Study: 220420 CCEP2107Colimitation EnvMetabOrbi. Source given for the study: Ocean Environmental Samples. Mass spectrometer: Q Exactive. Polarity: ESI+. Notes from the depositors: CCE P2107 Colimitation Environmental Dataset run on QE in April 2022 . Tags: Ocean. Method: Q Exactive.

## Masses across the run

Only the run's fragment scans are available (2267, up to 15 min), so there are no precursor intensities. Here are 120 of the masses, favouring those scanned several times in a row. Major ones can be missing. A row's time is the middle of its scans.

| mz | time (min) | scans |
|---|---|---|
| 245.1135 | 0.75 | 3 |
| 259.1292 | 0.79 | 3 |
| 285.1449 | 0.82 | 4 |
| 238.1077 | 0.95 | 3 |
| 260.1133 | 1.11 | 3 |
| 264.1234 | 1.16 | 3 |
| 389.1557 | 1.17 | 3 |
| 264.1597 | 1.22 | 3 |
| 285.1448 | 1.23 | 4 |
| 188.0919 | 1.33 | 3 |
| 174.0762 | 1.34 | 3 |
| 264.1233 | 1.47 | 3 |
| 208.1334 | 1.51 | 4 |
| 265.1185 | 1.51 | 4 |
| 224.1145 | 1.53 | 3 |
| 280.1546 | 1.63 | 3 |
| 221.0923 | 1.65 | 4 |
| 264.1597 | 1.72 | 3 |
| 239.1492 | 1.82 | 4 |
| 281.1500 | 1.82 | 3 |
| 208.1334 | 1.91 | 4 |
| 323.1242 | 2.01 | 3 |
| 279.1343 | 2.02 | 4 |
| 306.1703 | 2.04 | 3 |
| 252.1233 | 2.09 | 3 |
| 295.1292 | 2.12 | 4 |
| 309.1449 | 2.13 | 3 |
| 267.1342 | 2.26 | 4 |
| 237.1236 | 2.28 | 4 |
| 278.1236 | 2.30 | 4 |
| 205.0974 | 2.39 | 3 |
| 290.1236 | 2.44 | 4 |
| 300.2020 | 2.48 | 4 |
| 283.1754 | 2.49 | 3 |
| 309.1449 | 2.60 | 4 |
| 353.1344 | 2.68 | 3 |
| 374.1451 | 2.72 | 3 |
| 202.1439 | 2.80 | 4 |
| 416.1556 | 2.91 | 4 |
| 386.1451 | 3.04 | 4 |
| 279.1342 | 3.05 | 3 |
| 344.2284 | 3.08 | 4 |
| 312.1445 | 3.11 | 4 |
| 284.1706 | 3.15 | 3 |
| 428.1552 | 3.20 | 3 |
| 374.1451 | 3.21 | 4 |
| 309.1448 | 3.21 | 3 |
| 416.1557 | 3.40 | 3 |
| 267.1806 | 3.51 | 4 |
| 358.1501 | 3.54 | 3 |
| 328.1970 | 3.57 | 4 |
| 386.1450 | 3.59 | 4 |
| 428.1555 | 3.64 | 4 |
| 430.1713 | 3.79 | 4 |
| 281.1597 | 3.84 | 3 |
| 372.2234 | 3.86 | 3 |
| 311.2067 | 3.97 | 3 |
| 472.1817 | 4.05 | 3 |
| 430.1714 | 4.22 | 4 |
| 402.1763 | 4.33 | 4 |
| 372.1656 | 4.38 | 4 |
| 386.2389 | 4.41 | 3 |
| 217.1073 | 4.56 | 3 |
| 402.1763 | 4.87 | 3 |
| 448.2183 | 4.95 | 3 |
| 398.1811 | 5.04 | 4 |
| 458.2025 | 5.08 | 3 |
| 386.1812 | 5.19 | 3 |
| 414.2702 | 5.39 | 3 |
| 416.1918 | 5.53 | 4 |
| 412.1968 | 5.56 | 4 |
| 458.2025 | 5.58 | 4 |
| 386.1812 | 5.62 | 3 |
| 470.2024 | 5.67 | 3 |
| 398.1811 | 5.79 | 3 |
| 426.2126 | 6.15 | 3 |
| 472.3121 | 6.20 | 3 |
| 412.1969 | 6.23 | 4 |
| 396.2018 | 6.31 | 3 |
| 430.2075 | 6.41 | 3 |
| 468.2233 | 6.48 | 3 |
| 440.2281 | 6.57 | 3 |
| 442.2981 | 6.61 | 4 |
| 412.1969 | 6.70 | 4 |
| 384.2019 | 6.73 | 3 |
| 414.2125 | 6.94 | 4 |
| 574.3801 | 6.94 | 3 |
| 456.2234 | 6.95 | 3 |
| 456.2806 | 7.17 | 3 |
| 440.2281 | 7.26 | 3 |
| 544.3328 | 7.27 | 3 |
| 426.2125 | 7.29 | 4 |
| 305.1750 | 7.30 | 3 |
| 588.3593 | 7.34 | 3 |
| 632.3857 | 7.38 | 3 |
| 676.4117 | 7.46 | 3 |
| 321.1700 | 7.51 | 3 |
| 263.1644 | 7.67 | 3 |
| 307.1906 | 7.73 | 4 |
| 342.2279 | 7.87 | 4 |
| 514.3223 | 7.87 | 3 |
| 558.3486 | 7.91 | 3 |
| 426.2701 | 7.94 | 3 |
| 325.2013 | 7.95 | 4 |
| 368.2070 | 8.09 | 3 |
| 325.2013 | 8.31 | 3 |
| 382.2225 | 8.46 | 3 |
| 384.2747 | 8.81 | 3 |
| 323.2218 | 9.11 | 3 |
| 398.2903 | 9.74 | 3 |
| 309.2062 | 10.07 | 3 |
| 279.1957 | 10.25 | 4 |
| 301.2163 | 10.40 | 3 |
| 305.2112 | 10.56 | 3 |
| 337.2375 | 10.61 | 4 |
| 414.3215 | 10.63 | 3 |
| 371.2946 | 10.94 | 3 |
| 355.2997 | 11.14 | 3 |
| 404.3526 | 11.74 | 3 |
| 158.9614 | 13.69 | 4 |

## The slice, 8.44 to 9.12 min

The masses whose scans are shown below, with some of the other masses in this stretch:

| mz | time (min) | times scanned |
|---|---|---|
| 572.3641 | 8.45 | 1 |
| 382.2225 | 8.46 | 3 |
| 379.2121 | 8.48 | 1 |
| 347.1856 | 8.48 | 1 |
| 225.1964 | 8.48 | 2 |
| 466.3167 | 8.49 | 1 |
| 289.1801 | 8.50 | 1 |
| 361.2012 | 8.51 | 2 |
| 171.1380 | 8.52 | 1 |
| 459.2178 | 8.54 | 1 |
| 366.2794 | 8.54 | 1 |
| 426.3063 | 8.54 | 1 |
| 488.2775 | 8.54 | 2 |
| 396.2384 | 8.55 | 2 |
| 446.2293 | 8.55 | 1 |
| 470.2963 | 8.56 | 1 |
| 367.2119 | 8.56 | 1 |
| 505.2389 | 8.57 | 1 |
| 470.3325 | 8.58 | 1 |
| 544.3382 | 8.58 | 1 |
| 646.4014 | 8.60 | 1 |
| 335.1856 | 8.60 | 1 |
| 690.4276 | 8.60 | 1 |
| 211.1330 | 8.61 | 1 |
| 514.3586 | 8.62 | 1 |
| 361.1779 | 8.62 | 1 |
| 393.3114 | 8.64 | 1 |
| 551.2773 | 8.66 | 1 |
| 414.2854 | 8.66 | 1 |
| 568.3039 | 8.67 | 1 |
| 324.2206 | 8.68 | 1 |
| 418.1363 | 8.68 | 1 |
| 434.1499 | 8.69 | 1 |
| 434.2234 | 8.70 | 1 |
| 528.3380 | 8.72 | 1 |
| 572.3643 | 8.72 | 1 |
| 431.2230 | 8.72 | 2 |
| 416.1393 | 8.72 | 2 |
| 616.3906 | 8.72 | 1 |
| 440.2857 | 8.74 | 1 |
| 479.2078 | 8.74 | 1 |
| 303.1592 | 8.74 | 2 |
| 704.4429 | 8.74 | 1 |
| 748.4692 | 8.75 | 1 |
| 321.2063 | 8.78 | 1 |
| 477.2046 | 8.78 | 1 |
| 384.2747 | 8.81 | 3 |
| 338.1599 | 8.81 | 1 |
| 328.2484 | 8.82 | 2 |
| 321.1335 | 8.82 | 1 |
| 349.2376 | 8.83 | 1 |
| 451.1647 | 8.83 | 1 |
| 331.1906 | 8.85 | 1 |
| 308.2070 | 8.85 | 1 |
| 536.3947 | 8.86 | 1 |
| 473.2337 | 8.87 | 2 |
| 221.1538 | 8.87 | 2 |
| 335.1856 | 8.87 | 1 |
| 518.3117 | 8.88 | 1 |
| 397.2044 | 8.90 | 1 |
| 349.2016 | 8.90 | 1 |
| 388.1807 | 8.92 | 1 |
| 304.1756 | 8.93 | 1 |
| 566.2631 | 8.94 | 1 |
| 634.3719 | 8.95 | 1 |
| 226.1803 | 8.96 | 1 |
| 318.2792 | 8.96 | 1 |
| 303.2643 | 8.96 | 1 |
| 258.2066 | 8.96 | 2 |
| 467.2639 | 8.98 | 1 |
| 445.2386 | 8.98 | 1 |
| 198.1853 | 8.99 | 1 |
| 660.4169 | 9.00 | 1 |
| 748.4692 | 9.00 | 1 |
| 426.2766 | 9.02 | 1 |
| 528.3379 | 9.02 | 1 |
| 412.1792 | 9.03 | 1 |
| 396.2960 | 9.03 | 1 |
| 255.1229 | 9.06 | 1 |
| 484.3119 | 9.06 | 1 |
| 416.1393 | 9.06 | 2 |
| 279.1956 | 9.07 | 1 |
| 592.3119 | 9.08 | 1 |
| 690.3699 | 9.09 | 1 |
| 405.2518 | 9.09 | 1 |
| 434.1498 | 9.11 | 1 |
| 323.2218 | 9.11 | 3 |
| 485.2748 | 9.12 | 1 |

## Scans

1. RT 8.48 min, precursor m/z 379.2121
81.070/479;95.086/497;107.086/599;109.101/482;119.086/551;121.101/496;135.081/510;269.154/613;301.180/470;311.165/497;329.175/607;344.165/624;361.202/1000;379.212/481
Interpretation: Ion formula C21H31O6+; adduct and structure open. (p = 0.99).
Assigned peaks:
  81.070 = C6H9+
  95.086 = C7H11+
  107.086 = C8H11+
  109.101 = C8H13+
  119.086 = C9H11+
  121.101 = C9H13+
  135.081 = C9H11O+
  269.154 = C18H21O2+
  301.180 = C19H25O3+ (loss of C2H6O3)
  311.165 = C20H23O3+
  329.175 = C20H25O4+
  361.202 = C21H29O5+ (loss of H2O)
  379.212 = C21H31O6+ (precursor)

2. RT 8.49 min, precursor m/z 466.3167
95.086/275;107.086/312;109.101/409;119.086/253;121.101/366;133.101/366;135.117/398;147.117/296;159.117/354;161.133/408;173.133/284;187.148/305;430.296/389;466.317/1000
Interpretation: Ion formula C26H44NO6+; adduct and structure open. (p = 1.00).
Assigned peaks:
  95.086 = C7H11+
  107.086 = C8H11+
  109.101 = C8H13+
  119.086 = C9H11+
  121.101 = C9H13+
  133.101 = C10H13+
  135.117 = C10H15+
  147.117 = C11H15+
  159.117 = C12H15+
  161.133 = C12H17+
  173.133 = C13H17+
  187.148 = C14H19+
  430.296 = C26H40NO4+ (loss of 2 H2O)
  466.317 = C26H44NO6+ (precursor)

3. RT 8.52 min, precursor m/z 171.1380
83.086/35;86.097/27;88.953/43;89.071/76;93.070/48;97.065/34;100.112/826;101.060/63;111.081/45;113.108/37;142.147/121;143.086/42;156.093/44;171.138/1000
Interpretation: C10H19O2+; most likely C10H18O2 as [M+H]+. No structure assigned.

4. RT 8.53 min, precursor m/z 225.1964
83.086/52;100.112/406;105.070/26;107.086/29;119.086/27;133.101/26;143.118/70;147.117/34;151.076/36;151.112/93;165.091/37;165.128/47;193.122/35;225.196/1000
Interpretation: [M+H]+ of C13H24N2O, probably Dicyclohexylurea, O=C(NC1CCCCC1)NC1CCCCC1. (p = 0.80).
Assigned peaks:
  83.086 = C6H11+ from *C1CCCCC1
  100.112 = C6H14N+ from *NC1CCCCC1
  105.070 = C8H9+
  107.086 = C8H11+
  119.086 = C9H11+
  133.101 = C10H13+
  143.118 = C7H15N2O+ from *NC(=O)NC1CCCCC1
  147.117 = C11H15+
  151.112 = C10H15O+ (loss of C3H10N2)
  165.128 = C11H17O+ (loss of C2H8N2)
  225.196 = C13H25N2O+ (precursor)
Ranked candidates for C13H24N2O [M+H]+:
  Dicyclohexylurea, O=C(NC1CCCCC1)NC1CCCCC1 (80%)
  other (20%)

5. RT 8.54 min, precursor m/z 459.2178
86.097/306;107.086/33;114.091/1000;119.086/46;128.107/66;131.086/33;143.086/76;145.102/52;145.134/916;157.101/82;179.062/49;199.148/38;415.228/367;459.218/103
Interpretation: Best ion formula, uncertain: C23H37Cl2N2O3+. (p = 0.65).
Assigned peaks:
  86.097 = C5H12N+
  114.091 = C6H12NO+
  119.086 = C9H11+
  128.107 = C7H14NO+
  143.086 = C11H11+
  145.102 = C11H13+
  145.134 = C7H17N2O+
  157.101 = C12H13+
  179.062 = C11H12Cl+
  415.228 = C22H37Cl2N2O+ (loss of CO2)
  459.218 = C23H37Cl2N2O3+ (precursor)

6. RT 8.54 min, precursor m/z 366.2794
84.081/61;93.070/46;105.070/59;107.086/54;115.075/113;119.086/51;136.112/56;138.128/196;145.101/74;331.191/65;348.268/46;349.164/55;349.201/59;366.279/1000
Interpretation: C25H36NO+; most likely C25H35NO as [M+H]+. No structure assigned. This scan alone may not settle the call. (p = 0.82).
Assigned peaks:
  84.081 = C5H10N+
  93.070 = C7H9+
  105.070 = C8H9+
  107.086 = C8H11+
  119.086 = C9H11+
  136.112 = C9H14N+
  138.128 = C9H16N+
  145.101 = C11H13+
  348.268 = C25H34N+ (loss of H2O)
  366.279 = C25H36NO+ (precursor)

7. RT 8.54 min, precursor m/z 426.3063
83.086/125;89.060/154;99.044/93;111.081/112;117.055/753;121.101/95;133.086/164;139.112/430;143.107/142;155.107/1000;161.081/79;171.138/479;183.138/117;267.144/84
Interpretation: C20H44NO8+; most likely C20H40O8 as [M+NH4]+. No structure assigned. (p = 0.90).
Assigned peaks:
  83.086 = C6H11+
  89.060 = C4H9O2+
  99.044 = C5H7O2+
  111.081 = C7H11O+
  117.055 = C5H9O3+
  121.101 = C9H13+
  133.086 = C6H13O3+
  139.112 = C9H15O+
  143.107 = C8H15O2+
  155.107 = C9H15O2+
  161.081 = C7H13O4+
  171.138 = C10H19O2+
  183.138 = C11H19O2+
  267.144 = C11H23O7+

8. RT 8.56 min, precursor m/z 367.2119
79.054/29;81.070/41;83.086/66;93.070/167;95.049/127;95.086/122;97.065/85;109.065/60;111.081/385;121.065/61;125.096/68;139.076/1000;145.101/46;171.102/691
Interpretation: C20H31O6+; most likely C20H30O6 as [M+H]+. No structure assigned. (p = 0.88).
Assigned peaks:
  81.070 = C6H9+
  83.086 = C6H11+
  93.070 = C7H9+
  95.049 = C6H7O+
  95.086 = C7H11+
  97.065 = C6H9O+
  109.065 = C7H9O+
  111.081 = C7H11O+
  121.065 = C8H9O+
  125.096 = C8H13O+
  139.076 = C8H11O2+
  145.101 = C11H13+
  171.102 = C9H15O3+

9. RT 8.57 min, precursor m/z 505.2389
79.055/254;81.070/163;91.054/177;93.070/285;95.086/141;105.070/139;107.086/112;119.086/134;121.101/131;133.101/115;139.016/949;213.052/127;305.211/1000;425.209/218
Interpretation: Low-mass fragments fit 133.101 C10H13+, 121.101 C9H13+, 119.086 C9H11+, 107.086 C8H11+, 105.070 C8H9+, 95.086 C7H11+, 93.070 C7H9+, 91.054 C7H7+, 81.070 C6H9+, 79.055 C6H7+. No formula scored well. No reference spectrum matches.

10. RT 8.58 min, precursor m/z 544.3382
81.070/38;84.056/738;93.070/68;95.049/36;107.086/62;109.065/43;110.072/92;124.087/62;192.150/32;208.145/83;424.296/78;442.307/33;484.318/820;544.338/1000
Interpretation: C30H46N3O6+; most likely C30H45N3O6 as [M+H]+. No structure assigned. (p = 0.86).
Assigned peaks:
  81.070 = C6H9+
  84.056 = C3H6N3+
  93.070 = C7H9+
  95.049 = C6H7O+
  107.086 = C8H11+
  109.065 = C7H9O+
  110.072 = C5H8N3+
  124.087 = C6H10N3+
  208.145 = C11H18N3O+
  424.296 = C26H38N3O2+
  442.307 = C26H40N3O3+
  484.318 = C28H42N3O4+ (loss of C2H4O2)
  544.338 = C30H46N3O6+ (precursor)

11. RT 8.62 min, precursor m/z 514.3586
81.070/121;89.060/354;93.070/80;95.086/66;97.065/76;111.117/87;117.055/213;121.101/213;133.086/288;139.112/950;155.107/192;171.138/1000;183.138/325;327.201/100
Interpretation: Best ion formula, uncertain: C24H52NO10+. This spectrum alone may not be enough to confirm it. (p = 0.58).
Assigned peaks:
  81.070 = C6H9+
  89.060 = C4H9O2+
  93.070 = C7H9+
  95.086 = C7H11+
  97.065 = C6H9O+
  111.117 = C8H15+
  117.055 = C5H9O3+
  121.101 = C9H13+
  133.086 = C6H13O3+
  139.112 = C9H15O+
  155.107 = C9H15O2+
  171.138 = C10H19O2+
  183.138 = C11H19O2+
  327.201 = C14H31O8+
Ranked candidates for C24H48O10 [M+NH4]+:
  CCCCCCCC(=O)OCCOCCOCCOCCOCCOCCOCCOCCO (31%)
  CCCCC(CC)C(=O)OCCOCCOCCOCCOCCOCCOCCOCCO (3%)
  other (66%)

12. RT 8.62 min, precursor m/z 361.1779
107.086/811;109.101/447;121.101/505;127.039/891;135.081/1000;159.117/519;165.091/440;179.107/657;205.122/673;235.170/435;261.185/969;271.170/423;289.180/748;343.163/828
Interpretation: Best ion formula, uncertain: C18H30ClO5+. Another ion of the same compound would help confirm this. (p = 0.60).
Assigned peaks:
  107.086 = C8H11+
  109.101 = C8H13+
  121.101 = C9H13+
  127.039 = C6H7O3+
  135.081 = C9H11O+
  159.117 = C12H15+
  165.091 = C10H13O2+
  179.107 = C11H15O2+
  235.170 = C15H23O2+
  261.185 = C17H25O2+
  271.170 = C18H23O2+
  289.180 = C18H25O3+

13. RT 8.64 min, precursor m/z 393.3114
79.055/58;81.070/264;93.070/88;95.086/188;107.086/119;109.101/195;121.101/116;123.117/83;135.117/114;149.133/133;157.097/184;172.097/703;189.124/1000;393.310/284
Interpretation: Ion formula C23H41N2O3+; adduct and structure open. This scan alone may not settle the call. (p = 0.92).
Assigned peaks:
  79.055 = C6H7+
  81.070 = C6H9+
  93.070 = C7H9+
  95.086 = C7H11+
  107.086 = C8H11+
  109.101 = C8H13+
  121.101 = C9H13+
  123.117 = C9H15+
  135.117 = C10H15+
  149.133 = C11H17+
  157.097 = C7H13N2O2+
  172.097 = C8H14NO3+
  189.124 = C8H17N2O3+
  393.310 = C23H41N2O3+ (precursor)

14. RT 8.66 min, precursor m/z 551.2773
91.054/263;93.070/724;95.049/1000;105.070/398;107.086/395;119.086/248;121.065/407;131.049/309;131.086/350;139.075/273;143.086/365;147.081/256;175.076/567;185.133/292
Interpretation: Low-mass fragments fit 143.086 C11H11+, 139.075 C8H11O2+, 131.086 C10H11+, 121.065 C8H9O+, 119.086 C9H11+, 107.086 C8H11+, 105.070 C8H9+, 95.049 C6H7O+, 93.070 C7H9+, 91.054 C7H7+. Ranked ion formulas (unconfirmed): C29H44O8P+ 0.33. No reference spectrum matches.

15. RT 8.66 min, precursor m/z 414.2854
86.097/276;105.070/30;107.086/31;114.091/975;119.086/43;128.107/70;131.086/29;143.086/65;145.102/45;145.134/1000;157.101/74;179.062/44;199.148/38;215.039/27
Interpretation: Ion formula C22H40NO6+; adduct and structure open. This scan alone may not settle the call. (p = 0.98).
Assigned peaks:
  119.086 = C9H11+
  143.086 = C11H11+
  145.102 = C11H13+
  157.101 = C12H13+

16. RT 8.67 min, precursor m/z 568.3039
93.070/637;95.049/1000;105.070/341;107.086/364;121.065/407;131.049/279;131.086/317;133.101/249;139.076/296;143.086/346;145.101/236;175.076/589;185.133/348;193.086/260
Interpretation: Ranked ion formulas (unconfirmed): C29H47NO8P+ 0.55. Under C29H47NO8P+: assigned product ions: 193.086 C11H13O3+, 185.133 C14H17+, 175.076 C11H11O2+, 145.101 C11H13+, 143.086 C11H11+, 139.076 C8H11O2+, 133.101 C10H13+, 131.086 C10H11+, 131.049 C9H7O+, 121.065 C8H9O+, 107.086 C8H11+, 105.070 C8H9+, 95.049 C6H7O+, 93.070 C7H9+. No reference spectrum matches.

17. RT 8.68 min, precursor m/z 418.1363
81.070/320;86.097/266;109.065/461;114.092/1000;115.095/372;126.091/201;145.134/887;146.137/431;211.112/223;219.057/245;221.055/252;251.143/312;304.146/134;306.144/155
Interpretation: Best ion formula, uncertain: C20H28Cl2NO4+. The selected precursor is its M+2 isotope peak. (p = 0.69)

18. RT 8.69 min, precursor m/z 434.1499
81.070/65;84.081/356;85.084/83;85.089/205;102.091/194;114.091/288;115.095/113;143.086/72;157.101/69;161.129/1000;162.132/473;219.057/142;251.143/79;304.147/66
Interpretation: Best ion formula, uncertain: C20H30Cl2NO5+. Another ion of the same compound would help confirm this. Some main peaks are unassigned, so the spectrum may be mixed.

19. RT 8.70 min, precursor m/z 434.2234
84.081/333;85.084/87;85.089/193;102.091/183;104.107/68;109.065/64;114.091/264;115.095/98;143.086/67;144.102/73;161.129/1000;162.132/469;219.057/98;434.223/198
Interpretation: Low-mass fragments fit 161.129 C7H17N2O2+, 144.102 C7H14NO2+, 143.086 C11H11+, 114.091 C6H12NO+, 109.065 C7H9O+, 104.107 C5H14NO+, 102.091 C5H12NO+, 84.081 C5H10N+. No formula scored well. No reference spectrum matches.

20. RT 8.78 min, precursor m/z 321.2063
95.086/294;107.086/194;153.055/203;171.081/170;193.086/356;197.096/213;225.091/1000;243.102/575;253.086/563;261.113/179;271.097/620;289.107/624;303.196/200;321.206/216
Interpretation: Best ion formula, uncertain: C19H29O4+.

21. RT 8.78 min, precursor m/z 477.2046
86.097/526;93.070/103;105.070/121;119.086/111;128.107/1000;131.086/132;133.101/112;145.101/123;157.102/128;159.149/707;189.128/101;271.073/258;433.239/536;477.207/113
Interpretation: Low-mass fragments fit 159.149 C8H19N2O+, 157.102 C12H13+, 145.101 C11H13+, 133.101 C10H13+, 131.086 C10H11+, 128.107 C7H14NO+, 119.086 C9H11+, 105.070 C8H9+, 93.070 C7H9+, 86.097 C5H12N+. No formula scored well. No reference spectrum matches.

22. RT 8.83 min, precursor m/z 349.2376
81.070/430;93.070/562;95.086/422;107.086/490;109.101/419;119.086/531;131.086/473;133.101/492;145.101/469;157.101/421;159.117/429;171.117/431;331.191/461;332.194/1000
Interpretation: C21H33O4+; most likely C21H32O4 as [M+H]+. No structure assigned. (p = 0.86).
Assigned peaks:
  81.070 = C6H9+
  93.070 = C7H9+
  95.086 = C7H11+
  107.086 = C8H11+
  109.101 = C8H13+
  119.086 = C9H11+
  131.086 = C10H11+
  133.101 = C10H13+
  145.101 = C11H13+
  157.101 = C12H13+
  159.117 = C12H15+
  171.117 = C13H15+

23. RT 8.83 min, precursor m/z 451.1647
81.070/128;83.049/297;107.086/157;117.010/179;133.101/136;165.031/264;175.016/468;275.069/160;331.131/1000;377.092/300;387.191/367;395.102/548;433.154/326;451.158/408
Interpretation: Neutral losses: H2O to 433.154, C4H8 to 395.102. Low-mass fragments fit 133.101 C10H13+, 107.086 C8H11+, 83.049 C5H7O+, 81.070 C6H9+. No formula scored well. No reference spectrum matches.

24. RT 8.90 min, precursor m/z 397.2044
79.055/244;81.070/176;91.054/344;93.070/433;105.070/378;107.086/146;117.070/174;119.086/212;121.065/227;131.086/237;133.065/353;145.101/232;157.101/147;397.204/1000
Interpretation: Ranked ion formulas (unconfirmed): C21H33O5S+ 0.54; C24H30ClN2O+ 0.17. Under C21H33O5S+: fragments: 157.101 C12H13+, 145.101 C11H13+, 133.065 C9H9O+, 131.086 C10H11+, 121.065 C8H9O+, 119.086 C9H11+, 117.070 C9H9+, 107.086 C8H11+, 105.070 C8H9+, 93.070 C7H9+, 91.054 C7H7+, 81.070 C6H9+, 79.055 C6H7+. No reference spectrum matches.

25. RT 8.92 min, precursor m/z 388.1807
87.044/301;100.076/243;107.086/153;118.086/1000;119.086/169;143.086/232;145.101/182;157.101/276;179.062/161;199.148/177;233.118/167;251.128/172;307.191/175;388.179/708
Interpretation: Low-mass fragments fit 157.101 C12H13+, 145.101 C11H13+, 143.086 C11H11+, 119.086 C9H11+, 118.086 C5H12NO2+, 107.086 C8H11+, 100.076 C5H10NO+, 87.044 C4H7O2+. Ranked ion formulas (unconfirmed): C20H32Cl2NO2+ 0.10. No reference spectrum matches.

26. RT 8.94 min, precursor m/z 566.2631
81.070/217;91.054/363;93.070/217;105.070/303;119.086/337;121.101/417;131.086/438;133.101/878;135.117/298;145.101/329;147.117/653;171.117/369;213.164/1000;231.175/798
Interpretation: Tentatively the lipid SQMG 16:4 (C25H40O11S, [M+NH4]+). (p = 0.56).
Assigned peaks:
  81.070 = C6H9+
  91.054 = C7H7+
  93.070 = C7H9+
  105.070 = C8H9+
  119.086 = C9H11+
  121.101 = C9H13+
  131.086 = C10H11+
  133.101 = C10H13+
  135.117 = C10H15+
  145.101 = C11H13+
  147.117 = C11H15+
  171.117 = C13H15+
  213.164 = C16H21+
  231.175 = C16H23O+

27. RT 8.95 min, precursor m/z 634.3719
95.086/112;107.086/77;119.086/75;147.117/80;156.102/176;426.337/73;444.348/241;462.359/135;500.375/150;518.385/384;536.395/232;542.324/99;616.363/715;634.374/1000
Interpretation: Neutral losses: H2O to 616.363. Ranked ion formulas (unconfirmed): C36H53NNaO7+ 0.67; C33H57KNO8+ 0.17. If right, neutral C36H53NO7, [M+Na]+. Under C36H53NNaO7+: assigned ions: 616.363 C36H51NNaO6+, 542.324 C33H45NNaO4+, 500.375 C31H50NO4+, 462.359 C28H48NO4+, 444.348 C28H46NO3+, 426.337 C28H44NO2+, 156.102 C8H14NO2+, 147.117 C11H15+, 119.086 C9H11+, 107.086 C8H11+, 95.086 C7H11+. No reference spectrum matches.

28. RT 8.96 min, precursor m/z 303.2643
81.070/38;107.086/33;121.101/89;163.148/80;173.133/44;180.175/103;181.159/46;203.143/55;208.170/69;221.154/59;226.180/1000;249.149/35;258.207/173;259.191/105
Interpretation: Best ion formula, uncertain: C16H35N2O3+. (p = 0.60).
Assigned peaks:
  121.101 = C9H13+
  163.148 = C12H19+
  208.170 = C13H22NO+
  226.180 = C13H24NO2+
  258.207 = C14H28NO3+ (loss of C2H7N)

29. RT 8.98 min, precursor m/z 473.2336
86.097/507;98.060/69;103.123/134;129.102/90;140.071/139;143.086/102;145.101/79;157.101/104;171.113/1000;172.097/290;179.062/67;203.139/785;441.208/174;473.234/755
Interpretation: Neutral losses: CH4O to 441.208. Low-mass fragments fit 172.097 C8H14NO3+, 171.113 C8H15N2O2+, 157.101 C12H13+, 145.101 C11H13+, 143.086 C11H11+, 140.071 C7H10NO2+, 129.102 C6H13N2O+, 103.123 C5H15N2+, 98.060 C5H8NO+, 86.097 C5H12N+. No formula scored well. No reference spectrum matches.

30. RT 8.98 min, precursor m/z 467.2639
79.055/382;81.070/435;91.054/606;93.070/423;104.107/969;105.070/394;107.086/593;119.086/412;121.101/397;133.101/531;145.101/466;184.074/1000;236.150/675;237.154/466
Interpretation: Low-mass fragments fit 145.101 C11H13+, 133.101 C10H13+, 121.101 C9H13+, 119.086 C9H11+, 107.086 C8H11+, 105.070 C8H9+, 104.107 C5H14NO+, 93.070 C7H9+, 91.054 C7H7+, 81.070 C6H9+, 79.055 C6H7+. No formula scored well. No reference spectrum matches.

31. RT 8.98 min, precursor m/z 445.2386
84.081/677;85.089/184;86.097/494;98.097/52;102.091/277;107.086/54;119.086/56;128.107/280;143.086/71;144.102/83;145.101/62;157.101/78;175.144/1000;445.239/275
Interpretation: Low-mass fragments fit 157.101 C12H13+, 145.101 C11H13+, 144.102 C7H14NO2+, 143.086 C11H11+, 128.107 C7H14NO+, 119.086 C9H11+, 107.086 C8H11+, 102.091 C5H12NO+, 98.097 C6H12N+, 86.097 C5H12N+, 84.081 C5H10N+. No formula scored well. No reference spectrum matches.

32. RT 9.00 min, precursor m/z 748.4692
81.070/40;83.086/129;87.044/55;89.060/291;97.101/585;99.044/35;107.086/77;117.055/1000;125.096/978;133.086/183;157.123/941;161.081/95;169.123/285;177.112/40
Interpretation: Ranked ion formulas (unconfirmed): C34H70NO16+ 0.58. If right, neutral C34H66O16, [M+NH4]+. Under C34H70NO16+: assigned ions: 169.123 C10H17O2+, 161.081 C7H13O4+, 157.123 C9H17O2+, 133.086 C6H13O3+, 125.096 C8H13O+, 117.055 C5H9O3+, 107.086 C8H11+, 97.101 C7H13+, 89.060 C4H9O2+, 87.044 C4H7O2+, 83.086 C6H11+. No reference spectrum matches.

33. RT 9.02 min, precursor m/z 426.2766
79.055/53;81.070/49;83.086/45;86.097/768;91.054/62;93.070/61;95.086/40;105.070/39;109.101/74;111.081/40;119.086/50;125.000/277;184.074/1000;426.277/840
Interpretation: Best ion formula, uncertain: C23H41NO4P+. (p = 0.53).
Assigned peaks:
  79.055 = C6H7+
  81.070 = C6H9+
  83.086 = C6H11+
  86.097 = C5H12N+
  91.054 = C7H7+
  93.070 = C7H9+
  109.101 = C8H13+
  119.086 = C9H11+
  125.000 = C2H6O4P+
  184.074 = C5H15NO4P+
  426.277 = C23H41NO4P+ (precursor)

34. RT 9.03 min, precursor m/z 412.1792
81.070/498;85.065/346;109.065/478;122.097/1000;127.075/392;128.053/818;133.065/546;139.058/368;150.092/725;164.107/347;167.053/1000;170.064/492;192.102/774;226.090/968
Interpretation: Best ion formula, uncertain: C20H30NO6S+. (p = 0.78).
Assigned peaks:
  81.070 = C6H9+
  85.065 = C5H9O+
  109.065 = C7H9O+
  122.097 = C8H12N+
  127.075 = C7H11O2+
  128.053 = C6H10NS+
  133.065 = C9H9O+
  139.058 = C8H11S+
  150.092 = C9H12NO+
  164.107 = C10H14NO+
  167.053 = C9H11OS+
  170.064 = C8H12NOS+
  192.102 = C11H14NO2+
  226.090 = C11H16NO2S+

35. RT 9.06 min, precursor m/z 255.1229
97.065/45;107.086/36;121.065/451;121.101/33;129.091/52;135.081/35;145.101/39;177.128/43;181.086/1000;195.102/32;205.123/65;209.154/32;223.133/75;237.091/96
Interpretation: C13H19O5+; most likely C13H18O5 as [M+H]+. No structure assigned. (p = 0.86).
Assigned peaks:
  97.065 = C6H9O+
  121.065 = C8H9O+
  129.091 = C7H13O2+
  177.128 = C12H17O+ (loss of CH2O4)
  181.086 = C10H13O3+ (loss of C3H6O2)
Ranked candidates for C13H18O5 [M+H]+:
  COC(=O)CCc1cc(C)c(CCC(=O)OC)o1 (16%)
  other (84%)

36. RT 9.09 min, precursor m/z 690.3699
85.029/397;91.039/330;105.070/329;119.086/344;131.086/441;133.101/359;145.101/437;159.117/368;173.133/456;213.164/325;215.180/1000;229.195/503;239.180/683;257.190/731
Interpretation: Best ion formula, uncertain: C33H56NO14+.
Assigned peaks:
  85.029 = C4H5O2+
  91.039 = C3H7O3+
  105.070 = C8H9+
  119.086 = C9H11+
  131.086 = C10H11+
  133.101 = C10H13+
  145.101 = C11H13+
  159.117 = C12H15+
  173.133 = C13H17+
  213.164 = C16H21+
  215.180 = C16H23+
  229.195 = C17H25+
  239.180 = C18H23+
  257.190 = C18H25O+

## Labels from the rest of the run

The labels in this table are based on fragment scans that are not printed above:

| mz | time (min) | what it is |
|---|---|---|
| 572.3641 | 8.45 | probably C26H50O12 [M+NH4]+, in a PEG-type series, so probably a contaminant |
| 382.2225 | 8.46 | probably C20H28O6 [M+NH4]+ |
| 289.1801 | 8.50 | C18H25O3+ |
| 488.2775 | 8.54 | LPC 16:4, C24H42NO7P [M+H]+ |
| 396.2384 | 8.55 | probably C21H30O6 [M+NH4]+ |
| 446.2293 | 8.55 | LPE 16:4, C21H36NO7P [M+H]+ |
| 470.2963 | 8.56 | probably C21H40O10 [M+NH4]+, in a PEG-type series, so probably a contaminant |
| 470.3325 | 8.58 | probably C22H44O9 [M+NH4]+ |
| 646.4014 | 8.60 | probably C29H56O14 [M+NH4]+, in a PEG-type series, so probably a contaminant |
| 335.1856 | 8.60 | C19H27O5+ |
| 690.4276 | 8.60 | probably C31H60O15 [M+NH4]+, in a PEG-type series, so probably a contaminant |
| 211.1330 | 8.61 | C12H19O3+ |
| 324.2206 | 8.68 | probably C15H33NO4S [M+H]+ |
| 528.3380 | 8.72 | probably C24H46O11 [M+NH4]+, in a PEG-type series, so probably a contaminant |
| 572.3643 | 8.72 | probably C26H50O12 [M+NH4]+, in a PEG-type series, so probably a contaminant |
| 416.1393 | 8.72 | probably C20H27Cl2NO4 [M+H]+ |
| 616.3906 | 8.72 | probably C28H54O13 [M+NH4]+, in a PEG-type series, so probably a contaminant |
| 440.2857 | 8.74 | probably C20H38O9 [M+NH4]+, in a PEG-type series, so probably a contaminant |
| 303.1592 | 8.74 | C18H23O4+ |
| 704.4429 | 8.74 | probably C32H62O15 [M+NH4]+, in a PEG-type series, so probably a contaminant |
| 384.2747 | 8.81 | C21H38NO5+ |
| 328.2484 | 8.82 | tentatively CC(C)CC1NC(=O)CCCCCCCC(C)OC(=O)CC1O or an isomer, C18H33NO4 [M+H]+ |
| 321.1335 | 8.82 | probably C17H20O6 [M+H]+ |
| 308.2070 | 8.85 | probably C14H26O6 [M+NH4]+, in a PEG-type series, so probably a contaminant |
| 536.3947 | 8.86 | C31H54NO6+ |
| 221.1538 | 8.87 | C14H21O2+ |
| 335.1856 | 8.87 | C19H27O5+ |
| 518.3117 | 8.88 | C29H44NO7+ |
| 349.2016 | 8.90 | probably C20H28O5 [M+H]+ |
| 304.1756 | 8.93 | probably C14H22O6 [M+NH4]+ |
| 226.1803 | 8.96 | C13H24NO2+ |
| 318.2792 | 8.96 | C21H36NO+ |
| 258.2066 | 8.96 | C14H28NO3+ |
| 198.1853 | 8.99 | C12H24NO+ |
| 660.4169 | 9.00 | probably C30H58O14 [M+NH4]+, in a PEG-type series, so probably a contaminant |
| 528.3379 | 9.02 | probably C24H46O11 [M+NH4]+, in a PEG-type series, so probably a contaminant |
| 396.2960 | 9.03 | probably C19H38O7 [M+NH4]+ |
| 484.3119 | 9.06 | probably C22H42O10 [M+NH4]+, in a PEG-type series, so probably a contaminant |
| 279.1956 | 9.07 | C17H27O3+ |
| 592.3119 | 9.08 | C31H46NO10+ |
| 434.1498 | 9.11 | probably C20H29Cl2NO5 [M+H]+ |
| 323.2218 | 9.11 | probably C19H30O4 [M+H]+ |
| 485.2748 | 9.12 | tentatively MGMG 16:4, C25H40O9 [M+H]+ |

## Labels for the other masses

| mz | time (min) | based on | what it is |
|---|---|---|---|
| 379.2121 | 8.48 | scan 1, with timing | probably [M+H]+ of the molecule that gives 396.2384 (C21H30O6) |
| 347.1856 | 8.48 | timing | probably [M+H-H2O]+ of the molecule that gives 382.2225 (C20H28O6) |
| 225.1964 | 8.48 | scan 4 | likely Dicyclohexylurea, C13H24N2O [M+H]+, usually a lab contaminant |
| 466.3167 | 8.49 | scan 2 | C26H44NO6+ |
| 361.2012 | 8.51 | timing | probably [M+H-H2O]+ of the molecule that gives 396.2384 (C21H30O6) |
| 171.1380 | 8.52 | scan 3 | probably C10H18O2 [M+H]+ |
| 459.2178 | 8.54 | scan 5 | tentatively C23H37Cl2N2O3+ |
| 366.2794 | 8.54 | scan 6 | probably C25H35NO [M+H]+ |
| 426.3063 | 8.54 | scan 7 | probably C20H40O8 [M+NH4]+ |
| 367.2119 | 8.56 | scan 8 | probably C20H30O6 [M+H]+ |
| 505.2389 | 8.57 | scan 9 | unassigned |
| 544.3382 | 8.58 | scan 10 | probably C30H45N3O6 [M+H]+ |
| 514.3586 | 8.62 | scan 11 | tentatively C24H52NO10+ |
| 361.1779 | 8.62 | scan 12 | tentatively C18H30ClO5+ |
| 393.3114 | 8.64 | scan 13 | probably C23H41N2O3+ |
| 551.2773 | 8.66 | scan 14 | unassigned |
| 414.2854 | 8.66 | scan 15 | probably C22H40NO6+ |
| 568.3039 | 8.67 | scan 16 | unassigned |
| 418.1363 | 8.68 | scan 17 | perhaps an isotope peak of C20H28Cl2NO4+ |
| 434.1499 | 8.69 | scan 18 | tentatively C20H30Cl2NO5+ (the spectrum may be mixed) |
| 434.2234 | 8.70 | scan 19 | unassigned |
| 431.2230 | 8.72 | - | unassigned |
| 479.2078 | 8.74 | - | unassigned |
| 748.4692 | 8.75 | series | probably a PEG-type polymer or detergent, one of a series with steps of C2H4O |
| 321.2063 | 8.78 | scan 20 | tentatively C19H29O4+ |
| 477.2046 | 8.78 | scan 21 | unassigned |
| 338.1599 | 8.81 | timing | probably [M+NH4]+ of the molecule that gives 321.1335 (C17H20O6) |
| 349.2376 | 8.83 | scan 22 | probably C21H32O4 [M+H]+ |
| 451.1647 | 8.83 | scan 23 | unassigned |
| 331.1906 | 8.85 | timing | probably [M+H-H2O]+ of the molecule that gives 349.2016 (C20H28O5) |
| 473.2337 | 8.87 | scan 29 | unassigned |
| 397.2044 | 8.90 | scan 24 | unassigned |
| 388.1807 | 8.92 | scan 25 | unassigned |
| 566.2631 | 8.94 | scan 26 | tentatively SQMG 16:4, C25H40O11S [M+NH4]+ |
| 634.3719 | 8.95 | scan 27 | unassigned |
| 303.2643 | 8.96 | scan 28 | tentatively C16H35N2O3+ |
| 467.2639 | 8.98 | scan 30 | unassigned |
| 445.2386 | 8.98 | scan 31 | unassigned |
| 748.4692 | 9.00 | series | probably a PEG-type polymer or detergent, one of a series with steps of C2H4O |
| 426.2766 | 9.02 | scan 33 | tentatively C23H41NO4P+ |
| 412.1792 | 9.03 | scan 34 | tentatively C20H30NO6S+ |
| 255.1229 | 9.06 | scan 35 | probably C13H18O5 [M+H]+ |
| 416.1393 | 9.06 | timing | probably [M+H-H2O]+ of the molecule that gives 434.1498 (C20H29Cl2NO5) |
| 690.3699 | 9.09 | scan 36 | tentatively C33H56NO14+ |
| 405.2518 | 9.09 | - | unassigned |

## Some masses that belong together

- At 8.46 min, 2 masses probably come from one molecule, C20H28O6: 382.2225 [M+NH4]+ and 347.1856 [M+H-H2O]+.
- At 8.55 min, 3 masses probably come from one molecule, C21H30O6: 396.2384 [M+NH4]+, 379.2121 [M+H]+ and 361.2012 [M+H-H2O]+.
- At 8.82 min, 2 masses probably come from one molecule, C17H20O6: 321.1335 [M+H]+ and 338.1599 [M+NH4]+.
- At 8.90 min, 2 masses probably come from one molecule, C20H28O5: 349.2016 [M+H]+ and 331.1906 [M+H-H2O]+.
- At 9.11 min, 2 masses probably come from one molecule, C20H29Cl2NO5: 434.1498 [M+H]+ and 416.1393 [M+H-H2O]+.